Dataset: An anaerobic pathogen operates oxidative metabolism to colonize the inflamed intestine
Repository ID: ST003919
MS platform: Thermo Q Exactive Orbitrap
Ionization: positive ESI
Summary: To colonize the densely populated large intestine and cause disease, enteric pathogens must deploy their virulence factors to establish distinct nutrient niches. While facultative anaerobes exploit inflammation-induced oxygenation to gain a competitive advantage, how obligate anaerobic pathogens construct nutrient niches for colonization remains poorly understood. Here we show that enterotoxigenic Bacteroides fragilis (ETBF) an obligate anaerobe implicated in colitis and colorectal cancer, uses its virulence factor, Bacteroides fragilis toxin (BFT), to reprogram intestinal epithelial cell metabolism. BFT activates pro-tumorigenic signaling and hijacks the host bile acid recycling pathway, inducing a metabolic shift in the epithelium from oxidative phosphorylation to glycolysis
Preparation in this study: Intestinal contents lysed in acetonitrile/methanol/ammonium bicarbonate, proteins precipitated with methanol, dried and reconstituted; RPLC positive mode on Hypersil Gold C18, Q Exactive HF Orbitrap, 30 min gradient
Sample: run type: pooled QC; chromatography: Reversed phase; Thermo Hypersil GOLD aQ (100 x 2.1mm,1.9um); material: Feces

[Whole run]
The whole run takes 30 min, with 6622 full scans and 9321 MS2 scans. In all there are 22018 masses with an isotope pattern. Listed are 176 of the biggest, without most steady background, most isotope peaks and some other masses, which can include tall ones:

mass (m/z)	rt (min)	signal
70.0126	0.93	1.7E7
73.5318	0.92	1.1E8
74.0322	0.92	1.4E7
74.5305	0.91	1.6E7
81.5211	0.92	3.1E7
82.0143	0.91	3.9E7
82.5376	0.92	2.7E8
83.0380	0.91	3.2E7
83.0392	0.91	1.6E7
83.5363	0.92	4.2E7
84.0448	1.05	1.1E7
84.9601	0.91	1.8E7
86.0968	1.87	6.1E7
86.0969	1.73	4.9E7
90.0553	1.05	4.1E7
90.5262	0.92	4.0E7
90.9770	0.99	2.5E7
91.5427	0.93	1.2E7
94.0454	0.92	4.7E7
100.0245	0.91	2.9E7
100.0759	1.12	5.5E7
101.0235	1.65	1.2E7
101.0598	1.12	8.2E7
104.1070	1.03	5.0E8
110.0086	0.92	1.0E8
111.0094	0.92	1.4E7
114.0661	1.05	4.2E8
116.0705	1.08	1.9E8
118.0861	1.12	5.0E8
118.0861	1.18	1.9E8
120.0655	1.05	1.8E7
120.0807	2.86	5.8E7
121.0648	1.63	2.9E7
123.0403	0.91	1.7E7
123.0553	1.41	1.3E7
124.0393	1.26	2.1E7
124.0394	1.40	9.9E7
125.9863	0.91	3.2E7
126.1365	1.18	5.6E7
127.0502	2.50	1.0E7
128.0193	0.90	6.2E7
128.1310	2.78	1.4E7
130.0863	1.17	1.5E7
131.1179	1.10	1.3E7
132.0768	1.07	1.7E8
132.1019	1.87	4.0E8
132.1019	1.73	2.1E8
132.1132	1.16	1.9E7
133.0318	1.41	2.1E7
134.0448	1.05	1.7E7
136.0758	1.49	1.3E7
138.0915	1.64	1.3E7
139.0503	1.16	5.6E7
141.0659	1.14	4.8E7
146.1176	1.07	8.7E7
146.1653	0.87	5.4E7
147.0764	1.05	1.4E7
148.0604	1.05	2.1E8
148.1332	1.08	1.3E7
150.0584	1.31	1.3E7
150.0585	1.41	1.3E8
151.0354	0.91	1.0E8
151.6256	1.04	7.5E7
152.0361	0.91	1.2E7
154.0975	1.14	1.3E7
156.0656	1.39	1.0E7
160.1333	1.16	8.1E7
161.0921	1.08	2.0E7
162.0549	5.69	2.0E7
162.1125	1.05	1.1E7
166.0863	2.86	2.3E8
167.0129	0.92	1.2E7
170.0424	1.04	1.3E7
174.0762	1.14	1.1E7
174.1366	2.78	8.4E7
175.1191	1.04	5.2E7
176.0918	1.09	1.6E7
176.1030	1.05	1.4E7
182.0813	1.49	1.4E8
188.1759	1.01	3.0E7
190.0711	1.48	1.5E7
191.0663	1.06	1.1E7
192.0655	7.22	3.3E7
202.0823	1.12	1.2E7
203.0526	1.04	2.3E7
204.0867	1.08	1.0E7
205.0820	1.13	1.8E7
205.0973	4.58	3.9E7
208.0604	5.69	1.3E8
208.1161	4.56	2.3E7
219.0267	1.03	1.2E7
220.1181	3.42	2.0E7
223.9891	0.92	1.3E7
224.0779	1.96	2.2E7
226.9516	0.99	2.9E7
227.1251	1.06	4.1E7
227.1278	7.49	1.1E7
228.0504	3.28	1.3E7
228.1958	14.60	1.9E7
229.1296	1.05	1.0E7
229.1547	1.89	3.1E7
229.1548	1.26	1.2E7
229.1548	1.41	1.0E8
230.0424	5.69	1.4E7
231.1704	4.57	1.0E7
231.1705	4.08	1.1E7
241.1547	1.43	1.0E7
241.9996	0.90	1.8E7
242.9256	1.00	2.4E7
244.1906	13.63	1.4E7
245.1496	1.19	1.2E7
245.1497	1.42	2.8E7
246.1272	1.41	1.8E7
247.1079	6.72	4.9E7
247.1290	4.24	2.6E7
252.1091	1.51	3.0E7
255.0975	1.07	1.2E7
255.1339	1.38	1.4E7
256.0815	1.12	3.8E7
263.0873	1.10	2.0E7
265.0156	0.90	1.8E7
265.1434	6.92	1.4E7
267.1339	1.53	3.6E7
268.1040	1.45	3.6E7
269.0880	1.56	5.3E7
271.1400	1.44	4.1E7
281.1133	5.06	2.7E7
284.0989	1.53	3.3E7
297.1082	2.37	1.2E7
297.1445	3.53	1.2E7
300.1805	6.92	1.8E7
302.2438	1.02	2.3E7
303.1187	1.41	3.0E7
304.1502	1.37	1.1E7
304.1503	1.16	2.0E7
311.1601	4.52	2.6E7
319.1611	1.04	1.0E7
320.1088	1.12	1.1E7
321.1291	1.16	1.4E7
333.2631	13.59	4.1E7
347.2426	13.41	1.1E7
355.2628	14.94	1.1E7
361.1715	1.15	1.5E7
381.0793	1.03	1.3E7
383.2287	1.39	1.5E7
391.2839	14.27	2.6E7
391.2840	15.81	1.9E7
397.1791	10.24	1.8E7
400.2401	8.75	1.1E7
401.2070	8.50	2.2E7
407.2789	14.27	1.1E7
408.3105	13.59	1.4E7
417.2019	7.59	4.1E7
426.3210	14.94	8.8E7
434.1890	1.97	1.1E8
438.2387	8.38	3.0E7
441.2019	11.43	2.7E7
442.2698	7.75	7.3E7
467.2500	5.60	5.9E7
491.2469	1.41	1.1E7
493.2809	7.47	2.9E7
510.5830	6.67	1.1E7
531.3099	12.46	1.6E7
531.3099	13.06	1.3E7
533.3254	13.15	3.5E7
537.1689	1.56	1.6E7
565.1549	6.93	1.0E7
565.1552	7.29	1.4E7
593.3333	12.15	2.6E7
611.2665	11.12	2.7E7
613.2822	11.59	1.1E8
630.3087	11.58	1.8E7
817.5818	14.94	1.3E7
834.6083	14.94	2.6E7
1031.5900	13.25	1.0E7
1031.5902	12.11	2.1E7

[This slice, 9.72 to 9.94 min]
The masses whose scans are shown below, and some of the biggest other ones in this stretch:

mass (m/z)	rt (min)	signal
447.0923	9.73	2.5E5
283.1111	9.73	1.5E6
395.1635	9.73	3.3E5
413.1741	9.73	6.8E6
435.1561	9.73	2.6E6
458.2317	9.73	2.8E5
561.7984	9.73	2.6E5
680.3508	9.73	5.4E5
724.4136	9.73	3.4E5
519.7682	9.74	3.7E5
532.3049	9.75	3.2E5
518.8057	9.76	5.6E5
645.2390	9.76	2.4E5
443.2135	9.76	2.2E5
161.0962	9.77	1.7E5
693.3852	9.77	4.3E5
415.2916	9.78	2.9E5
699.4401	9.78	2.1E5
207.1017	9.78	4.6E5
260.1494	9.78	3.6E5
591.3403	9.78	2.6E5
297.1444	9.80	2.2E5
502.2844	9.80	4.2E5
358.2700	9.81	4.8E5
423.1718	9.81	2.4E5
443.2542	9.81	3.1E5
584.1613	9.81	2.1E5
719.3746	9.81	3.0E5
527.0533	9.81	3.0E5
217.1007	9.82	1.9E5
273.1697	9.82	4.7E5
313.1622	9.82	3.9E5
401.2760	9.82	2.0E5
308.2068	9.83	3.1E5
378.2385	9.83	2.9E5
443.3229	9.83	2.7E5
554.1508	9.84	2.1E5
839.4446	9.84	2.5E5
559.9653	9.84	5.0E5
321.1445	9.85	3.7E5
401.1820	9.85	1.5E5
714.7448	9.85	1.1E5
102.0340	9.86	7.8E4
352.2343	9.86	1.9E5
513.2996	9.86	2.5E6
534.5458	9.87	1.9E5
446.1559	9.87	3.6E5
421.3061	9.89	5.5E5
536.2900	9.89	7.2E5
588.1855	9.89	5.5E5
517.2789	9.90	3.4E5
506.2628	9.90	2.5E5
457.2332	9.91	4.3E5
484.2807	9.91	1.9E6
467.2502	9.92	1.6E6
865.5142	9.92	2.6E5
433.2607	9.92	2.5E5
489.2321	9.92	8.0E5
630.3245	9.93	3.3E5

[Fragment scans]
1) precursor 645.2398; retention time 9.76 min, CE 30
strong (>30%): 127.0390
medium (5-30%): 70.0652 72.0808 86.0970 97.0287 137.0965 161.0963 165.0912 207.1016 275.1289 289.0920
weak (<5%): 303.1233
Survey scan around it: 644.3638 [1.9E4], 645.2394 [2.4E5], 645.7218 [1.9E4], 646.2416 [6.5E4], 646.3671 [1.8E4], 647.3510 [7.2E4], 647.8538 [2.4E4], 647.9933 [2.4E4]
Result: Fragments with one fitting formula: 165.0912 C10H13O2+, 137.0965 C9H13O+, 127.0390 C6H7O3+, 97.0287 C5H5O2+, 86.0970 C5H12N+, 72.0808 C4H10N+, 70.0652 C4H8N+. Tentative formulas, best first: C30H37N4O12+, score 0.13. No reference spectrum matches.

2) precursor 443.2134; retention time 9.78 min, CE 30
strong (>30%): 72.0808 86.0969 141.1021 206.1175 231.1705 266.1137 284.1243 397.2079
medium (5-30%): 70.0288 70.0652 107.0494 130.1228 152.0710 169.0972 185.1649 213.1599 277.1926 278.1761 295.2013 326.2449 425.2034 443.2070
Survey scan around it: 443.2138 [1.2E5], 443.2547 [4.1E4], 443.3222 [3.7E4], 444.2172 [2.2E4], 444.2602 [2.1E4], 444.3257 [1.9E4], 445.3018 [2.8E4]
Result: Neutral losses: H2O to 425.2034, CH2O2 to 397.2079. Tentative formulas, best first: C19H31N4O8+, score 0.89. If right, neutral C19H30N4O8, [M+H]+. Assuming C19H31N4O8+: peaks explained: 425.2034 C19H29N4O7+, 397.2079 C18H29N4O6+, 295.2013 C16H27N2O3+, 284.1243 C12H18N3O5+, 278.1761 C16H24NO3+, 266.1137 C12H16N3O4+, 231.1705 C11H23N2O3+, 213.1599 C11H21N2O2+, 206.1175 C12H16NO2+, 185.1649 C10H21N2O+, 169.0972 C8H13N2O2+, 152.0710 C8H10NO2+, 141.1021 C7H13N2O+, 130.1228 C7H16NO+, 107.0494 C7H7O+, 86.0969 C5H12N+, 72.0808 C4H10N+, 70.0652 C4H8N+, 70.0288 C3H4NO+. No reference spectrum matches.

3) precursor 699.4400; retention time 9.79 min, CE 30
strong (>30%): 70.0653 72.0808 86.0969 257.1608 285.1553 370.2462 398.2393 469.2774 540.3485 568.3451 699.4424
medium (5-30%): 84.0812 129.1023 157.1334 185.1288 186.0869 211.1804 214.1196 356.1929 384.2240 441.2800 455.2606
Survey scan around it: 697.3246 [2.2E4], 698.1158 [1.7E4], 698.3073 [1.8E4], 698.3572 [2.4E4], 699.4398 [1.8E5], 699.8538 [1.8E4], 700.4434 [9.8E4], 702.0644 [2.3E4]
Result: Fragments with one fitting formula: 157.1334 C8H17N2O+, 129.1023 C6H13N2O+, 86.0969 C5H12N+, 84.0812 C5H10N+, 72.0808 C4H10N+, 70.0653 C4H8N+. Possible markers: 86.0969 (leucine or isoleucine immonium), 84.0812 (lysine or pipecolate immonium), 70.0653 (proline immonium). No confident formula. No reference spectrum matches.

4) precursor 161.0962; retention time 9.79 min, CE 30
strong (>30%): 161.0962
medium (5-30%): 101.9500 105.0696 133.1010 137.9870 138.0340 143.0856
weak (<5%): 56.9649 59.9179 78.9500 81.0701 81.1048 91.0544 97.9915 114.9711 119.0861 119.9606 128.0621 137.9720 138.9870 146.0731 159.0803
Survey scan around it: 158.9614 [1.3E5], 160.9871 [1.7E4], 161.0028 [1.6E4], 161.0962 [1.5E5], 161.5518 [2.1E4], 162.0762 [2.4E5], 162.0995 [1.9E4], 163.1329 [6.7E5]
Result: Best ion formula, uncertain: C11H13O+.

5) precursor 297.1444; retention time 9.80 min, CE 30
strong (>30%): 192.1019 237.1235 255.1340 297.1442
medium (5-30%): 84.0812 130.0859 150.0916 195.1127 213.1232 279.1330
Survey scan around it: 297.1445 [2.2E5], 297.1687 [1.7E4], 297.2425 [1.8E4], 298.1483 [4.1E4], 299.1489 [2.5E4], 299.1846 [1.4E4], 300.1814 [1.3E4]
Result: Ion C14H21N2O5+, likely [M+H]+ of C14H20N2O5; structure open. Class: Carboxylic acids and derivatives.
Fragment ions:
  84.0812 C5H10N+
  130.0859 C6H12NO2+
  150.0916 C9H12NO+
  192.1019 C11H14NO2+
  195.1127 C10H15N2O2+
  213.1232 C10H17N2O3+ (loss of C4H4O2)
  237.1235 C12H17N2O3+ (loss of C2H4O2)
  255.1340 C12H19N2O4+ (loss of C2H2O)
  297.1442 precursor

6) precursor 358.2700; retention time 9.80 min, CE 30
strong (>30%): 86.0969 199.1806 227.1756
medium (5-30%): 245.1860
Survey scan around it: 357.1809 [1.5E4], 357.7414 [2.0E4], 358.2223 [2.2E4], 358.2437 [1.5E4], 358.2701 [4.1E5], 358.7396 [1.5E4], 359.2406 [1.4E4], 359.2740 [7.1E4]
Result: Ion C18H36N3O4+, likely [M+H]+ of C18H35N3O4; structure open.
Structure candidates for C18H35N3O4 [M+H]+, most likely first:
  Leu-leu-leu, CC(C)CC(N)C(=O)NC(CC(C)C)C(=O)NC(CC(C)C)C(=O)O: 15%
  Ile-Ile-Ile, CCC(C)C(N)C(=O)NC(C(=O)NC(C(=O)O)C(C)CC)C(C)CC: 4%
  not listed: 81%
Fragment ions:
  86.0969 C5H12N+
  199.1806 C11H23N2O+
  227.1756 C12H23N2O2+
  245.1860 C12H25N2O3+

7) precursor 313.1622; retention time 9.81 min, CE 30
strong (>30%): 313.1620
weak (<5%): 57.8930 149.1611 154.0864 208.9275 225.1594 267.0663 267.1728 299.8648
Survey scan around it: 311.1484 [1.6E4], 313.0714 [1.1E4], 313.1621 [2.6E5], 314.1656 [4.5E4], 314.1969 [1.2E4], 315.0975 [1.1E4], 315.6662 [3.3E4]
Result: Ion formula C14H26NaO6+; adduct and structure open. Another ion of the same compound would help confirm this.

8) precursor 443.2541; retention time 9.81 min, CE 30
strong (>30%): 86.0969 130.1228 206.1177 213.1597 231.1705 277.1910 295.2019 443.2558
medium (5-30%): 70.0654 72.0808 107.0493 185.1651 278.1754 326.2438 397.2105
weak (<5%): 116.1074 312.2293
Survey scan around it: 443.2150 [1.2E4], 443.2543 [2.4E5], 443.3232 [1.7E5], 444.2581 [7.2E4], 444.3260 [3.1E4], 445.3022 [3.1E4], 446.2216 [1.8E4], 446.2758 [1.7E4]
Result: Tentative formulas, best first: C25H35N2O5+, score 0.85. If right, neutral C25H34N2O5, [M+H]+. Assuming C25H35N2O5+: assigned product ions: 295.2019 C16H27N2O3+, 278.1754 C16H24NO3+, 277.1910 C16H25N2O2+, 231.1705 C11H23N2O3+, 213.1597 C11H21N2O2+, 206.1177 C12H16NO2+, 185.1651 C10H21N2O+, 130.1228 C7H16NO+, 116.1074 C6H14NO+, 107.0493 C7H7O+, 86.0969 C5H12N+, 72.0808 C4H10N+, 70.0654 C4H8N+. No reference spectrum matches.

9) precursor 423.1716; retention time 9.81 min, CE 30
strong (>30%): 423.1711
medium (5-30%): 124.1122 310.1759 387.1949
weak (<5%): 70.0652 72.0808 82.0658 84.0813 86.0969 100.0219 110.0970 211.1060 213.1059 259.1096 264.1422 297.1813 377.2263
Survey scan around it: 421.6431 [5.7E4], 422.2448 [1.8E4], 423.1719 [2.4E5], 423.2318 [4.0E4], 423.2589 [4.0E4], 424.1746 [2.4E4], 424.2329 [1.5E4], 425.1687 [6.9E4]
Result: Ion C18H32ClN2O5S+, likely [M+H]+ of C18H31ClN2O5S; structure open. Class: Carboxylic acids and derivatives. A better scan would help confirm this.
Structure candidates for C18H31ClN2O5S [M+H]+, most likely first:
  CCCC1=CC(C(=O)NC(C(C)Cl)C2OC(SC)C(O)C(O)C2O)N(C)C1: 26%
  CC=C1CCNC(C(=O)NC(C(C)Cl)C2OC(SC)C(O)C(O)C2O)CC1: 4%
  CCCC1(C(=O)NC(C(C)Cl)C2OC(SC)C(O)C(O)C2O)CC=CCN1: 4%
  not listed: 66%
Fragment ions:
  70.0652 C4H8N+
  72.0808 C4H10N+
  82.0658 C5H8N+
  84.0813 C5H10N+
  86.0969 C5H12N+
  100.0219 C4H6NS+
  110.0970 C7H12N+
  124.1122 C8H14N+
  213.1059 C10H17N2OS+
  259.1096 C13H20ClO3+
  264.1422 C15H22NOS+
  297.1813 C15H25N2O4+
  387.1949 C18H31N2O5S+ (loss of HCl)
  423.1711 precursor

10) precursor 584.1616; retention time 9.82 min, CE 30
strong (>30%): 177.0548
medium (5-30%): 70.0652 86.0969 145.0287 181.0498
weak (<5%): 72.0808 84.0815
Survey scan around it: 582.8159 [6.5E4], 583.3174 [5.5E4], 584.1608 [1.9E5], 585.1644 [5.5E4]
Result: Best ion formula, uncertain: C25H30NO15+.
Structure candidates for C25H26O15 [M+NH4]+, most likely first:
  COc1cc(C=CC(=O)OC(C(=O)O)C(O)C(O)C(OC(=O)c2cc(OC)c(O)c(OC)c2)C(=O)O)ccc1O (in silico): 9%
  COc1cc(C=CC(=O)OC(C(O)C(=O)O)C(O)C(OC(=O)c2cc(OC)c(O)c(OC)c2)C(=O)O)ccc1O (in silico): 4%
  not listed: 87%
Fragment ions:
  145.0287 C9H5O2+
  177.0548 C10H9O3+
  181.0498 C9H9O4+

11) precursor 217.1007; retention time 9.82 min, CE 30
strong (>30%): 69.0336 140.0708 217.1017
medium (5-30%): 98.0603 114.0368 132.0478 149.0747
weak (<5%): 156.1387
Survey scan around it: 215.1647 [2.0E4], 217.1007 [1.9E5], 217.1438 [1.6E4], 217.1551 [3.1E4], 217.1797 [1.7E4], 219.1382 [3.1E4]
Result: Ion C9H17N2O2S+, likely [M+H]+ of C9H16N2O2S; structure open. Class: Carboxylic acids and derivatives.
Fragment ions:
  69.0336 C4H5O+
  98.0603 C5H8NO+
  114.0368 C5H8NS+
  132.0478 C5H10NOS+ (loss of C4H7NO)
  140.0708 C7H10NO2+ (loss of C2H7NS)
  149.0747 C5H13N2OS+ (loss of C4H4O)
  217.1017 precursor

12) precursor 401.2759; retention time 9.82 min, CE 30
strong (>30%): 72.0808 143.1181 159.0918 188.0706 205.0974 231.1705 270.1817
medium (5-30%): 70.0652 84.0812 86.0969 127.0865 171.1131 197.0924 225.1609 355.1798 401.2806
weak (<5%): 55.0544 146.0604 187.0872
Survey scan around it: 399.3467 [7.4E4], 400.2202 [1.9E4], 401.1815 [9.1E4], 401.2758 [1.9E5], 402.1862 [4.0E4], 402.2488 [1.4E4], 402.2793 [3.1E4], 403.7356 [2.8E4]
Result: Best ion formula, uncertain: C19H37N4O5+.
Fragment ions:
  55.0544 C4H7+
  70.0652 C4H8N+
  72.0808 C4H10N+
  84.0812 C5H10N+
  86.0969 C5H12N+
  127.0865 C6H11N2O+
  143.1181 C7H15N2O+
  146.0604 C9H8NO+
  159.0918 C10H11N2+
  171.1131 C8H15N2O2+
  187.0872 C11H11N2O+
  188.0706 C11H10NO2+
  197.0924 C9H13N2O3+
  205.0974 C11H13N2O2+
  225.1609 C12H21N2O2+
  231.1705 C11H23N2O3+
  270.1817 C13H24N3O3+
  401.2806 precursor

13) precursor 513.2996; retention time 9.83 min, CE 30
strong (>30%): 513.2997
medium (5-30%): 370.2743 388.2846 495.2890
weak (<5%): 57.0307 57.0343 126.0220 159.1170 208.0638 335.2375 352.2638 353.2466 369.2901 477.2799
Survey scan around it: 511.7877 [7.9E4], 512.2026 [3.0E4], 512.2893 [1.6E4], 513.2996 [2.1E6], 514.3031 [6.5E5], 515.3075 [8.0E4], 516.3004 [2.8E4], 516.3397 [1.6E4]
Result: Ion C26H45N2O6S+, likely [M+H]+ of C26H44N2O6S; structure open. Class: Steroids and steroid derivatives.
Fragment ions:
  57.0343 C3H5O+
  126.0220 C2H8NO3S+
  159.1170 C12H15+
  208.0638 C7H14NO4S+
  352.2638 C24H34NO+
  369.2901 C24H37N2O+
  370.2743 C24H36NO2+
  388.2846 C24H38NO3+
  477.2799 C26H41N2O4S+ (loss of 2 H2O)
  495.2890 C26H43N2O5S+ (loss of H2O)
  513.2997 precursor

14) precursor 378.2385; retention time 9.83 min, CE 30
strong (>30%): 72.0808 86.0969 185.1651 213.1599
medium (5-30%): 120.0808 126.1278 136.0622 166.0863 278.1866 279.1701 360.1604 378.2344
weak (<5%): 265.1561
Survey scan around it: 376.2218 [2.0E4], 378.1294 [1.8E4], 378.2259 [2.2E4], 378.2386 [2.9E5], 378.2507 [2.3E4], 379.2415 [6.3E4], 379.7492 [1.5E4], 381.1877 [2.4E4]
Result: [M+H]+ of C20H31N3O4; a weak lead is Ile-Val-Phe, CCC(C)C(N)C(=O)NC(C(=O)NC(Cc1ccccc1)C(=O)O)C(C)C or something close to it. Class: Polypeptides.
Structure candidates for C20H31N3O4 [M+H]+, most likely first:
  Ile-Val-Phe, CCC(C)C(N)C(=O)NC(C(=O)NC(Cc1ccccc1)C(=O)O)C(C)C: 26%
  Leu-Val-Phe, CC(C)CC(N)C(=O)NC(C(=O)NC(Cc1ccccc1)C(=O)O)C(C)C: 4%
  Val-Ile-Phe, CCC(C)C(NC(=O)C(N)C(C)C)C(=O)NC(Cc1ccccc1)C(=O)O: 3%
  not listed: 67%
Fragment ions:
  72.0808 C4H10N+
  86.0969 C5H12N+
  120.0808 C8H10N+
  126.1278 C8H16N+
  166.0863 C9H12NO2+
  185.1651 C10H21N2O+
  213.1599 C11H21N2O2+
  278.1866 C15H24N3O2+
  279.1701 C15H23N2O3+ (loss of C5H9NO)

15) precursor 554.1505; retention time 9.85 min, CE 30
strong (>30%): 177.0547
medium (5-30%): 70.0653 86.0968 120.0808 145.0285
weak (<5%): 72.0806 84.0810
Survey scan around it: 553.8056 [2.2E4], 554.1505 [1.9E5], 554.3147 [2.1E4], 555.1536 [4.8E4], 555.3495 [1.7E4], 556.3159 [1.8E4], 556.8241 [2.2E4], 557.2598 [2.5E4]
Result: Ion C24H28NO14+, likely [M+NH4]+ of C24H24O14; structure open.
Structure candidates for C24H24O14 [M+NH4]+, most likely first:
  COc1cc(C=CC(=O)OC(C(O)C(=O)O)C(O)C(OC(=O)c2ccc(O)c(OC)c2)C(=O)O)ccc1O (in silico): 7%
  COc1cc(C=CC(=O)OC(C(=O)O)C(O)C(O)C(OC(=O)c2ccc(O)c(OC)c2)C(=O)O)ccc1O (in silico): 6%
  not listed: 87%
Fragment ions:
  145.0285 C9H5O2+
  177.0547 C10H9O3+

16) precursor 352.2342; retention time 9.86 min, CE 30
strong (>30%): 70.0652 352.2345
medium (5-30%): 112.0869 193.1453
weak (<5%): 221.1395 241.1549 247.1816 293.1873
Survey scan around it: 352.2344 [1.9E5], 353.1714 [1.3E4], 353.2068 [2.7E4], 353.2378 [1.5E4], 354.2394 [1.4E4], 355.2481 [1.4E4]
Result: Tentative formulas, best first: C17H30N5O3+, score 0.80. If right, neutral C17H29N5O3, [M+H]+. Assuming C17H30N5O3+: assigned ions: 247.1816 C15H23N2O+, 241.1549 C12H21N2O3+, 193.1453 C10H17N4+, 112.0869 C5H10N3+, 70.0652 C4H8N+. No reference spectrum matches.

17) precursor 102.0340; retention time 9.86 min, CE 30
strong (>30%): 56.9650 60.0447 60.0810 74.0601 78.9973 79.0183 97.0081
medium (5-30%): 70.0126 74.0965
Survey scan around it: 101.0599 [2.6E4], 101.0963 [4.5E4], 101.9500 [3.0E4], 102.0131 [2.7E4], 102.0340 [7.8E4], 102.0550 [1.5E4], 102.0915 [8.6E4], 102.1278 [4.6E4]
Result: No confident formula. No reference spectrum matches. The spectrum may be mixed.

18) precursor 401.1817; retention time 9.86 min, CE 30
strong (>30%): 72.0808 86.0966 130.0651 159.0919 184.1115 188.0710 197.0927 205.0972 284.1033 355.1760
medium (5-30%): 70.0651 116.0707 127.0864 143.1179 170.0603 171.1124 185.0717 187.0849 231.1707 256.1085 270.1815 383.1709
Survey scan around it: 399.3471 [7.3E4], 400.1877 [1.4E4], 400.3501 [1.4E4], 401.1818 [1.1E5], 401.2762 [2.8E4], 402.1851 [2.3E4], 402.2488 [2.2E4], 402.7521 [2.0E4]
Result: Ion C20H25N4O5+, likely [M+H]+ of C20H24N4O5; structure open.
Fragment ions:
  70.0651 C4H8N+
  72.0808 C4H10N+
  86.0966 C5H12N+
  116.0707 C5H10NO2+
  127.0864 C6H11N2O+
  130.0651 C9H8N+
  143.1179 C7H15N2O+
  159.0919 C10H11N2+
  170.0603 C11H8NO+
  171.1124 C8H15N2O2+
  184.1115 C13H14N+
  185.0717 C11H9N2O+
  188.0710 C11H10NO2+
  197.0927 C9H13N2O3+
  205.0972 C11H13N2O2+
  256.1085 C14H14N3O2+
  284.1033 C15H14N3O3+
  355.1760 C19H23N4O3+ (loss of CH2O2)
  383.1709 C20H23N4O4+ (loss of H2O)

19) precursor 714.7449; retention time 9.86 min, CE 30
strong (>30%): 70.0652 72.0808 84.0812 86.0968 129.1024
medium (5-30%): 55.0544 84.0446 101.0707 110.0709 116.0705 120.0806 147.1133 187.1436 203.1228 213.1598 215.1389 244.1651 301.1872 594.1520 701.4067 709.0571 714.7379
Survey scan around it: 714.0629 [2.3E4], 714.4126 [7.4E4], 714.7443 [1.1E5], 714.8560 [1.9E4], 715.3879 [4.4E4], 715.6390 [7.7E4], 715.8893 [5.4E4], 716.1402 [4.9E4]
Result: Fragments with one fitting formula: 147.1133 C6H15N2O2+, 129.1024 C6H13N2O+, 120.0806 C8H10N+, 116.0705 C5H10NO2+, 110.0709 C5H8N3+, 101.0707 C4H9N2O+, 86.0968 C5H12N+, 84.0812 C5H10N+, 84.0446 C4H6NO+, 72.0808 C4H10N+, 70.0652 C4H8N+, 55.0544 C4H7+. Possible markers: 86.0968 (leucine or isoleucine immonium), 84.0812 (lysine or pipecolate immonium), 70.0652 (proline immonium). No confident formula. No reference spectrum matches. The spectrum may be mixed.

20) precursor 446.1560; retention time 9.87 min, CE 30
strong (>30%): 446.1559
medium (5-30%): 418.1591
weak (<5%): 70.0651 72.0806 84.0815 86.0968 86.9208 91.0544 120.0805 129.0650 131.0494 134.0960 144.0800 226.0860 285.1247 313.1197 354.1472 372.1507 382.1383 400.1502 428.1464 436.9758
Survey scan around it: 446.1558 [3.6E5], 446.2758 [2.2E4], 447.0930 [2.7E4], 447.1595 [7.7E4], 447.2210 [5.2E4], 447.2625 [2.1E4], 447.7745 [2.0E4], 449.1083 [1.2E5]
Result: Ion C21H24N3O8+, likely [M+H]+ of C21H23N3O8; structure open.
Fragment ions:
  70.0651 C4H8N+
  72.0806 C4H10N+
  84.0815 C5H10N+
  86.0968 C5H12N+
  91.0544 C7H7+
  120.0805 C8H10N+
  129.0650 C5H9N2O2+
  131.0494 C9H7O+
  134.0960 C9H12N+
  144.0800 C10H10N+
  226.0860 C14H12NO2+
  382.1383 C17H22N2O8+•
  400.1502 C20H22N3O6+ (loss of CH2O2)
  428.1464 C21H22N3O7+ (loss of H2O)
  446.1559 precursor

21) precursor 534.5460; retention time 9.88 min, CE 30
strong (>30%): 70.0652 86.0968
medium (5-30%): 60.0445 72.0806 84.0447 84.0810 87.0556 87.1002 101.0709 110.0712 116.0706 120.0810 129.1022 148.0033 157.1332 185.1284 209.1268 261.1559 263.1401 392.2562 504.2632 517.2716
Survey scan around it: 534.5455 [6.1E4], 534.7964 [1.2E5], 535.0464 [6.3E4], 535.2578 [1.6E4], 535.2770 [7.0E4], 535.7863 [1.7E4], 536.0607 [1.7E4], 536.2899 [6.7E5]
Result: Fragments with one fitting formula: 157.1332 C8H17N2O+, 129.1022 C6H13N2O+, 120.0810 C8H10N+, 116.0706 C5H10NO2+, 110.0712 C5H8N3+, 101.0709 C4H9N2O+, 87.0556 C3H7N2O+, 86.0968 C5H12N+, 84.0810 C5H10N+, 84.0447 C4H6NO+, 72.0806 C4H10N+, 70.0652 C4H8N+, 60.0445 C2H6NO+. Possible markers: 110.0712 (histidine immonium), 86.0968 (leucine or isoleucine immonium), 84.0810 (lysine or pipecolate immonium). No confident formula. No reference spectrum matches. The spectrum may be mixed.

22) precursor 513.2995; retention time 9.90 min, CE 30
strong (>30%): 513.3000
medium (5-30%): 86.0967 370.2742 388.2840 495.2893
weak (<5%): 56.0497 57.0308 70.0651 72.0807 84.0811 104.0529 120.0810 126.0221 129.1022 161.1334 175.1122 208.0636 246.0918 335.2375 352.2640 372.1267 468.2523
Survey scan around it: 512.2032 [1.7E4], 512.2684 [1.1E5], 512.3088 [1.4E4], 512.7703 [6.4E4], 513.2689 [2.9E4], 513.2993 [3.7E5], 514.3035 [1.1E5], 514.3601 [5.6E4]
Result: Ion C26H45N2O6S+, likely [M+H]+ of C26H44N2O6S; structure open. A better scan would help confirm this.
Fragment ions:
  56.0497 C3H6N+
  70.0651 C4H8N+
  72.0807 C4H10N+
  84.0811 C5H10N+
  86.0967 C5H12N+
  104.0529 C4H10NS+
  120.0810 C8H10N+
  126.0221 C2H8NO3S+
  129.1022 C6H13N2O+
  161.1334 C12H17+
  175.1122 C12H15O+
  208.0636 C7H14NO4S+
  246.0918 C17H12NO+
  352.2640 C24H34NO+
  370.2742 C24H36NO2+
  388.2840 C24H38NO3+
  495.2893 C26H43N2O5S+ (loss of H2O)
  513.3000 precursor

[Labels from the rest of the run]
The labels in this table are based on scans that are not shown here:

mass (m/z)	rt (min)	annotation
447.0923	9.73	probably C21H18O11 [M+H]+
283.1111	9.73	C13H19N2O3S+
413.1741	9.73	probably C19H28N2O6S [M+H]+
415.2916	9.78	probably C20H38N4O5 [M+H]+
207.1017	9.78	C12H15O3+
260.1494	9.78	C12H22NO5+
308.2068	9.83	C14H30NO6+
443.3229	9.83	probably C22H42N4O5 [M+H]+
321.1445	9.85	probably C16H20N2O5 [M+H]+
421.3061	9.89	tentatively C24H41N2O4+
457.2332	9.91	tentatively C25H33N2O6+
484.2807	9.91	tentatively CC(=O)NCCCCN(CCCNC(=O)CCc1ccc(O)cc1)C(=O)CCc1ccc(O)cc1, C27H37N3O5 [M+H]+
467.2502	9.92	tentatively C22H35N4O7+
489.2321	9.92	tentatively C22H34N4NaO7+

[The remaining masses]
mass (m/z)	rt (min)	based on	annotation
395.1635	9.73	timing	probably [M+H-H2O]+ of the molecule that gives 413.1741 (C19H28N2O6S)
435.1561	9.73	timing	probably [M+Na]+ of the molecule that gives 413.1741 (C19H28N2O6S)
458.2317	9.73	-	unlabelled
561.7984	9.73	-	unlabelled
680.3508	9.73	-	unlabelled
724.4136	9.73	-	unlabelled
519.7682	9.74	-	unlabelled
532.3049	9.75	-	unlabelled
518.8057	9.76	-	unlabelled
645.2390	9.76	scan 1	unlabelled
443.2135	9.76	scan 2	unlabelled
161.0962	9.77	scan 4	tentatively C11H13O+
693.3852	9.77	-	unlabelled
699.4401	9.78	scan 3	unlabelled
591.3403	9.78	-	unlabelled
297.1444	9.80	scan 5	probably C14H20N2O5 [M+H]+
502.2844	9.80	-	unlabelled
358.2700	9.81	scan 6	probably C18H35N3O4 [M+H]+
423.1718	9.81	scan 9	probably C18H31ClN2O5S [M+H]+
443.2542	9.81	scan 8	unlabelled
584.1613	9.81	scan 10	tentatively C25H30NO15+
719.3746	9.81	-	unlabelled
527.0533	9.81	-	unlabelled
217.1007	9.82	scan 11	probably C9H16N2O2S [M+H]+
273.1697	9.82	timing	probably [M+H-H2O]+ of the molecule that gives 308.2068 (C14H26O6)
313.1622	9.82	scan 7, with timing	probably [M+Na]+ of the molecule that gives 308.2068 (C14H26O6)
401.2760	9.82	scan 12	tentatively C19H37N4O5+
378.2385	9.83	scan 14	tentatively Ile-Val-Phe or an isomer, C20H31N3O4 [M+H]+
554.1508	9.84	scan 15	probably C24H24O14 [M+NH4]+
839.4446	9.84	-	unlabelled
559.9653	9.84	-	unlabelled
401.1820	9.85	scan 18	probably C20H24N4O5 [M+H]+
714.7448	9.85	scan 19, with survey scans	probably an isotope peak of 714.4104
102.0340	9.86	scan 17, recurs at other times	unlabelled (perhaps background, or a peak's tail)
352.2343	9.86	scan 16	unlabelled
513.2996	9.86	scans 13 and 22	probably C26H44N2O6S [M+H]+
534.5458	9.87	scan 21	unlabelled
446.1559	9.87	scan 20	probably C21H23N3O8 [M+H]+
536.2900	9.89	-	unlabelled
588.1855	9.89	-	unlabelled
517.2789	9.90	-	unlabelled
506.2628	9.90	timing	probably [M+Na]+ of the molecule that gives 484.2807 (C27H37N3O5)
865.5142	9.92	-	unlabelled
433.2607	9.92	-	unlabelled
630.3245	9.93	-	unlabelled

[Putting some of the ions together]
- At 9.73 min, 3 masses probably come from one molecule, C19H28N2O6S: 413.1741 [M+H]+, 435.1561 [M+Na]+ and 395.1635 [M+H-H2O]+.
- At 9.83 min, 3 masses probably come from one molecule, C14H26O6: 308.2068 [M+NH4]+, 313.1622 [M+Na]+ and 273.1697 [M+H-H2O]+.
- At 9.91 min, 2 masses probably come from one molecule, tentatively CC(=O)NCCCCN(CCCNC(=O)CCc1ccc(O)cc1)C(=O)CCc1ccc(O)cc1 (C27H37N3O5): 484.2807 [M+H]+ and 506.2628 [M+Na]+.